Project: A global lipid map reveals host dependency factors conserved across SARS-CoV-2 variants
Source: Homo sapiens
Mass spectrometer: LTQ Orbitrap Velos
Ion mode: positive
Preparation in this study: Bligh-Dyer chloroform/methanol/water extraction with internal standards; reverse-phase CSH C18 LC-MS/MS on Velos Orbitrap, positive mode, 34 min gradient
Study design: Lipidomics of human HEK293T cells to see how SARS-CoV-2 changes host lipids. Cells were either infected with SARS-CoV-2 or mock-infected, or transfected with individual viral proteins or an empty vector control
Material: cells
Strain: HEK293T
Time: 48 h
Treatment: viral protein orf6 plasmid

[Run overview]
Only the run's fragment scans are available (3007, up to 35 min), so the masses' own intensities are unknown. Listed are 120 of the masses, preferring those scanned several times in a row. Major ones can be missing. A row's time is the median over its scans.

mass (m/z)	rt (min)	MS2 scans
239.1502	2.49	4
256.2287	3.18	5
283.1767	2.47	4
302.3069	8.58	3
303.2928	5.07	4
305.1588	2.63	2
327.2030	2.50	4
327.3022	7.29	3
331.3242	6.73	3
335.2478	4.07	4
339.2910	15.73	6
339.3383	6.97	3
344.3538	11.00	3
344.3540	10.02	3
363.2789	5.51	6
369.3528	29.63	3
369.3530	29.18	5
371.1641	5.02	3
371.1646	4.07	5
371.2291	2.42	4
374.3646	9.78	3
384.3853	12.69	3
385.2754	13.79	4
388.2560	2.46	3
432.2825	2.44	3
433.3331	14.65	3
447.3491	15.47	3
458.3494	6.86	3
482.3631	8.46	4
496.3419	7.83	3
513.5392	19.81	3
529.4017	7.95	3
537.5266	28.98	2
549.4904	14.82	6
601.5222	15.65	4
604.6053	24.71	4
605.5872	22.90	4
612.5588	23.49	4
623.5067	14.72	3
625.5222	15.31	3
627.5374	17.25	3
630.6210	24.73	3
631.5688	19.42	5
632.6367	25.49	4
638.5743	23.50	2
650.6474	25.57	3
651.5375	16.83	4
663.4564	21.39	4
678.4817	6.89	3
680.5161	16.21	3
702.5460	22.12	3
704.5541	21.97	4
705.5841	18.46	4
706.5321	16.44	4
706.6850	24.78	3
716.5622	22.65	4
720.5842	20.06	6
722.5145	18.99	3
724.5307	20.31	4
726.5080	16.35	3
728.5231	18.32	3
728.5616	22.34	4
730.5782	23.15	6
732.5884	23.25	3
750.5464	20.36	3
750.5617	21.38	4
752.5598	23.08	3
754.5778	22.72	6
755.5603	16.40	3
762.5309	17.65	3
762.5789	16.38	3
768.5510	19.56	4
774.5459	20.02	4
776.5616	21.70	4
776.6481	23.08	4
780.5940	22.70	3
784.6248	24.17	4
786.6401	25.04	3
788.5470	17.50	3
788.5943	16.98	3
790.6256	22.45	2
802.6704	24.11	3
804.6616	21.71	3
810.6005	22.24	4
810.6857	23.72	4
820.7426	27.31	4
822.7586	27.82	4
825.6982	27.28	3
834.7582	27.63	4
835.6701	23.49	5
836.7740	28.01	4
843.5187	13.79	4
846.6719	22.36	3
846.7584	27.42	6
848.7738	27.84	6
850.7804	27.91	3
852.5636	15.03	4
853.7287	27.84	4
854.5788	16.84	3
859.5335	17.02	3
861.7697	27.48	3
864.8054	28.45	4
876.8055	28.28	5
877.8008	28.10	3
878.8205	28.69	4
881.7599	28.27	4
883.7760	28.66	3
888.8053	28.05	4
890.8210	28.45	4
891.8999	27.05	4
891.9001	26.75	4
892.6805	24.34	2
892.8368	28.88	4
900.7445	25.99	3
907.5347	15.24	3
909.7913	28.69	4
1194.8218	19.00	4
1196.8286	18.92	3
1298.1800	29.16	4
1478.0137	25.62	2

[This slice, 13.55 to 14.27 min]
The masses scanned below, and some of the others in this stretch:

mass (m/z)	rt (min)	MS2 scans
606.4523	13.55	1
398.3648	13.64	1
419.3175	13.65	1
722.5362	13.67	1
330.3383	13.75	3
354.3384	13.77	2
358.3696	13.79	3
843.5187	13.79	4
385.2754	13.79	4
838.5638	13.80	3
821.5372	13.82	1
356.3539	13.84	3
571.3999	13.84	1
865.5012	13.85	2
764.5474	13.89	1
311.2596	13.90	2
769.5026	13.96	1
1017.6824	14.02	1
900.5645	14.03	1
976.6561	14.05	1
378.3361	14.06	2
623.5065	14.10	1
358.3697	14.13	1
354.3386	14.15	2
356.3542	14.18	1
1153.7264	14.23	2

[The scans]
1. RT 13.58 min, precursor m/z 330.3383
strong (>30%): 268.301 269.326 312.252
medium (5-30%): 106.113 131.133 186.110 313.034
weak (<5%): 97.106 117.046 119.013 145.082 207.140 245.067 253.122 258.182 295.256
Tentative composition C20H44NO2+. Much of the strong signal is not assigned to this ion.

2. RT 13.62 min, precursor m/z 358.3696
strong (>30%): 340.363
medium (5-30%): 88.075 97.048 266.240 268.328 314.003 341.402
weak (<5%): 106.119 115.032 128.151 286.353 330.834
Tentative composition C22H48NO2+.

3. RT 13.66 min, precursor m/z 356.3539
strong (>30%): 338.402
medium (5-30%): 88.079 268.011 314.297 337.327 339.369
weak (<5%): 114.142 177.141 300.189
Ion formula C22H46NO2+; adduct and structure open. Much of the strong signal is not assigned to this ion.

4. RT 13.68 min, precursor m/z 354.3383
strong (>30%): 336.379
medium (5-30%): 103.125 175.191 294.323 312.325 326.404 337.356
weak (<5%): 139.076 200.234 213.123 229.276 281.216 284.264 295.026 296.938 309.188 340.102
Tentative composition C22H44NO2+. A better scan would help confirm this. Much of the strong signal is not assigned to this ion.

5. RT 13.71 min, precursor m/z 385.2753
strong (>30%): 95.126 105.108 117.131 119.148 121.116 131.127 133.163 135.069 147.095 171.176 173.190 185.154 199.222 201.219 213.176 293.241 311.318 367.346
Tentative composition C25H37O3+. Much of the strong signal is not assigned to this ion.

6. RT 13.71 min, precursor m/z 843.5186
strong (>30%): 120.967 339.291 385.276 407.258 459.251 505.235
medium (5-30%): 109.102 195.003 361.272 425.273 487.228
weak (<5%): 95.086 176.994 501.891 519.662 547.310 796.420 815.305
Tentative composition C46H77NaO10P+.
Assigned peaks:
- 95.086 C7H11+
- 109.102 C8H13+
- 195.003 C3H9NaO6P+
- 339.291 C21H39O3+
- 385.276 C25H37O3+
- 459.251 C21H41NaO7P+
- 487.228 C27H36O6P+
- 505.235 C25H39NaO7P+

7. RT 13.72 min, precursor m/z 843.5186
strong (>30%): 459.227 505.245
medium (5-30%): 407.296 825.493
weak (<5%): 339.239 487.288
Tentative composition C46H77NaO10P+. A better scan would help confirm this.

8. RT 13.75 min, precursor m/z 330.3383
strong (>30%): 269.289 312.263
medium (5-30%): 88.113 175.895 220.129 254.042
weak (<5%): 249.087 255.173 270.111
Tentative composition C20H44NO2+. Much of the strong signal is not assigned to this ion.

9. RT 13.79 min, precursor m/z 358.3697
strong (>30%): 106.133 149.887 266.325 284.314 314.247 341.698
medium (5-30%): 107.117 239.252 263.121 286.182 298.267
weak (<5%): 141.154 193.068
Tentative composition C22H48NO2+. Much of the strong signal is not assigned to this ion.

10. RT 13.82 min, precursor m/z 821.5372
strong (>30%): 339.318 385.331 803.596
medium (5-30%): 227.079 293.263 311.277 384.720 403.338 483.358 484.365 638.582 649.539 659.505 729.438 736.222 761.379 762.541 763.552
Ion formula C46H78O10P+; adduct and structure open. A better scan would help confirm this.

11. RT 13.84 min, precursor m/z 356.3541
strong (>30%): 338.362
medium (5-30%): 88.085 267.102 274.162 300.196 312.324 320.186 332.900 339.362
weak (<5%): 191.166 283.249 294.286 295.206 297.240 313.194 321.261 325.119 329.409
Ion formula C22H46NO2+; adduct and structure open. A better scan would help confirm this. Much of the strong signal is not assigned to this ion.

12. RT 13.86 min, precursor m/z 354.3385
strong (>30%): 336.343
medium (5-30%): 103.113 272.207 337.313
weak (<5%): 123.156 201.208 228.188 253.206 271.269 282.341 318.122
Tentative composition C22H44NO2+. A better scan would help confirm this. Much of the strong signal is not assigned to this ion.

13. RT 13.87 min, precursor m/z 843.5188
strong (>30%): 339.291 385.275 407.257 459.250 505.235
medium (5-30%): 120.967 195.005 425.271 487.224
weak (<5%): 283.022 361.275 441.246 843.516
Tentative composition C46H77NaO10P+.
Assigned peaks:
- 195.005 C3H9NaO6P+
- 339.291 C21H39O3+
- 385.275 C25H37O3+
- 425.271 C27H37O4+
- 459.250 C21H41NaO7P+
- 487.224 C25H37NaO6P+
- 505.235 C25H39NaO7P+
- 843.516 C46H77NaO10P+ (precursor)

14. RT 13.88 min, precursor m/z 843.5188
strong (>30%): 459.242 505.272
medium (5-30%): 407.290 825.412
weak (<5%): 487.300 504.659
Tentative composition C46H77NaO10P+.

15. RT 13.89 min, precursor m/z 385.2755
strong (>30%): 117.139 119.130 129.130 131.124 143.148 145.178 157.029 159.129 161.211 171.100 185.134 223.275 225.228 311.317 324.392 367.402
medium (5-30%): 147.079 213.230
Tentative composition C25H37O3+. Much of the strong signal is not assigned to this ion.

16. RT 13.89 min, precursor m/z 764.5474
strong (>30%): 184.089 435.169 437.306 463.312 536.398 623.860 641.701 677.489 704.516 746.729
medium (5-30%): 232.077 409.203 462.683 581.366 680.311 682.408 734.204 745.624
Tentative composition C40H79NO10P+.

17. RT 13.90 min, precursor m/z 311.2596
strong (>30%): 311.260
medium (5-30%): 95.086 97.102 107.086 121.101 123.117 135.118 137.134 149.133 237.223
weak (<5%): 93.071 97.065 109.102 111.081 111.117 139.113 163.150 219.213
Ion formula C19H35O3+; adduct and structure open.
Assigned peaks:
- 93.071 C7H9+
- 95.086 C7H11+
- 97.065 C6H9O+
- 97.102 C7H13+
- 107.086 C8H11+
- 109.102 C8H13+
- 111.081 C7H11O+
- 111.117 C8H15+
- 121.101 C9H13+ (loss of C10H22O3)
- 123.117 C9H15+ (loss of C10H20O3)
- 135.118 C10H15+ (loss of C9H20O3)
- 137.134 C10H17+ (loss of C9H18O3)
- 139.113 C9H15O+ (loss of C10H20O2)
- 149.133 C11H17+ (loss of C8H18O3)
- 163.150 C12H19+ (loss of C7H16O3)
- 219.213 C16H27+ (loss of C3H8O3)
- 237.223 C16H29O+ (loss of C3H6O2)
- 311.260 C19H35O3+ (precursor)

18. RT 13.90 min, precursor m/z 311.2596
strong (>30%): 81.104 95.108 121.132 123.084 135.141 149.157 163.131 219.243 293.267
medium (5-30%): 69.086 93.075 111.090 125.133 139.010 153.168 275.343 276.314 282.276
Ion formula C19H35O3+; adduct and structure open. A better scan would help confirm this. Much of the strong signal is not assigned to this ion.

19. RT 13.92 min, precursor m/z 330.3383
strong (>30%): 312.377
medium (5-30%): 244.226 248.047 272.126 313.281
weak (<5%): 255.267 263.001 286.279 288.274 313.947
Tentative composition C20H44NO2+. Much of the strong signal is not assigned to this ion.

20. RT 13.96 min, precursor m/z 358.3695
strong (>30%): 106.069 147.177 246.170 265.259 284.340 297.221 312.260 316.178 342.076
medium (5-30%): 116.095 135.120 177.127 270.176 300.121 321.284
Tentative composition C22H48NO2+. A better scan would help confirm this.

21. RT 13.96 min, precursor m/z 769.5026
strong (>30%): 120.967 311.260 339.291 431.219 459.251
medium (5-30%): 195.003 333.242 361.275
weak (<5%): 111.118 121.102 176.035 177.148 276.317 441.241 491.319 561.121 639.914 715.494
Tentative composition C40H75NaO10P+. Class: Glycerophospholipids.
Assigned peaks:
- 195.003 C3H9NaO6P+
- 311.260 C19H35O3+
- 333.242 C19H34NaO3+
- 339.291 C21H39O3+
- 361.275 C23H37O3+
- 431.219 C19H37NaO7P+
- 459.251 C21H41NaO7P+

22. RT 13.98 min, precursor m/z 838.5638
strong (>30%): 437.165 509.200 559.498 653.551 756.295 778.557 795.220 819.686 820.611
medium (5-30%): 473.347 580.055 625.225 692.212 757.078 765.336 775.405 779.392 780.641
[M+H]+ of PS 40:5, C46H80NO10P (rule-based lipid annotation). Sum composition; the individual chains are not resolved.
Assigned peaks:
- 559.498 C36H65NO3+•
- 778.557 C45H79O8P+•

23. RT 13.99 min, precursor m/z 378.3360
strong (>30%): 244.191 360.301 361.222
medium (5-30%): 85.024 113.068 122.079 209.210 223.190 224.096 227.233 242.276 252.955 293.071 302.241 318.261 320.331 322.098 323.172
Tentative composition C22H45NNaO2+. Another ion of the same compound would help confirm this. Much of the strong signal is not assigned to this ion.

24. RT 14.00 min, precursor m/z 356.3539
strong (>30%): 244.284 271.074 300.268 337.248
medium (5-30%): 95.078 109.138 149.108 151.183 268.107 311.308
Tentative composition C22H46NO2+. Much of the strong signal is not assigned to this ion.

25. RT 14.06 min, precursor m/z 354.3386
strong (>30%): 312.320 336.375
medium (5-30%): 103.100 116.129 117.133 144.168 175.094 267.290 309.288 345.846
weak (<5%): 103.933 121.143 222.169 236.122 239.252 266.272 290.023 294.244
Tentative composition C22H44NO2+. A better scan would help confirm this. Much of the strong signal is not assigned to this ion.

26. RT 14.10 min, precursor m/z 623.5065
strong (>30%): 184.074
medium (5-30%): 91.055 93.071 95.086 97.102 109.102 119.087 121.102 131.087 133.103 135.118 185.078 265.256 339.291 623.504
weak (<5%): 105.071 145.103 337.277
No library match. Formula: undetermined. Fragments with one fitting formula: 135.118 C10H15+, 121.102 C9H13+, 109.102 C8H13+, 95.086 C7H11+, 91.055 C7H7+.

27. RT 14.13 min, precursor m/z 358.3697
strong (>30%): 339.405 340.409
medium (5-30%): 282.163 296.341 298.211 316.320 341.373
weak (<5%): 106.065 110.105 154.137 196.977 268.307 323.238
Tentative composition C22H48NO2+. Much of the strong signal is not assigned to this ion.

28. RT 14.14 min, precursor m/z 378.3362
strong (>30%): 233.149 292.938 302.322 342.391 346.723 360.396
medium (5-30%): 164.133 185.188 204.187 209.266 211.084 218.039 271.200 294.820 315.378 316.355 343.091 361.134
Tentative composition C22H45NNaO2+. Another ion of the same compound would help confirm this. Much of the strong signal is not assigned to this ion.

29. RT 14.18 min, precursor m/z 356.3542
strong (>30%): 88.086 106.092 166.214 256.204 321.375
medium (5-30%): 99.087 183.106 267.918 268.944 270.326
Tentative composition C22H46NO2+. Much of the strong signal is not assigned to this ion.

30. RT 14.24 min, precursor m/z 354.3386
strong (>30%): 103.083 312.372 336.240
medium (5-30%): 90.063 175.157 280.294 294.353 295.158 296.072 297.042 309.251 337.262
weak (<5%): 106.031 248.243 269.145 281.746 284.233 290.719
Tentative composition C22H44NO2+. A better scan would help confirm this. Much of the strong signal is not assigned to this ion.

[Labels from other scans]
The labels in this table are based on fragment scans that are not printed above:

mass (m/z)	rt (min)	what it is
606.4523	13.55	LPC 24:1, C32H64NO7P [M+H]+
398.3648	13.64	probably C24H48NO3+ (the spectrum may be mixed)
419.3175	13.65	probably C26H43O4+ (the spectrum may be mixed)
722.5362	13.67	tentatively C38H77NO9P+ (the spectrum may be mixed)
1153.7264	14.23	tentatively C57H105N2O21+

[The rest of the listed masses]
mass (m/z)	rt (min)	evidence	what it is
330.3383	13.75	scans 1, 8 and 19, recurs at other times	tentatively C20H44NO2+ (the spectrum may be mixed) (perhaps background, or a peak's tail)
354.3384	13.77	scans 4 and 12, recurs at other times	tentatively C22H44NO2+ (the spectrum may be mixed) (perhaps background, or a peak's tail)
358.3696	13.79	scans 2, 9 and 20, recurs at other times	tentatively C22H48NO2+ (perhaps background, or a peak's tail)
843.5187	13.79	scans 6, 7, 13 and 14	tentatively C46H77NaO10P+
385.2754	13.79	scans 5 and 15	tentatively C25H37O3+ (the spectrum may be mixed)
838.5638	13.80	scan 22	PS 40:5, C46H80NO10P [M+H]+
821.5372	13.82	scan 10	probably C46H78O10P+
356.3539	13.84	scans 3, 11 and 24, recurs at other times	probably C22H46NO2+ (the spectrum may be mixed) (perhaps background, or a peak's tail)
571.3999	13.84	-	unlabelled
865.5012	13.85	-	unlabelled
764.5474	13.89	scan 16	tentatively C40H79NO10P+
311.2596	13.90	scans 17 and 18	C19H35O3+
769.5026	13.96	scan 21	tentatively C40H75NaO10P+
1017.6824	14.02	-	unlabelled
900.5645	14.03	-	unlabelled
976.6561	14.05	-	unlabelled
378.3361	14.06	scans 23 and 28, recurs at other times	tentatively C22H45NNaO2+ (the spectrum may be mixed) (perhaps background, or a peak's tail)
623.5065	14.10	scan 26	unlabelled
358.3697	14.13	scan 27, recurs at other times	tentatively C22H48NO2+ (the spectrum may be mixed) (perhaps background, or a peak's tail)
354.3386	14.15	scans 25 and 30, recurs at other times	tentatively C22H44NO2+ (the spectrum may be mixed) (perhaps background, or a peak's tail)
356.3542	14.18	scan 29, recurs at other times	tentatively C22H46NO2+ (the spectrum may be mixed) (perhaps background, or a peak's tail)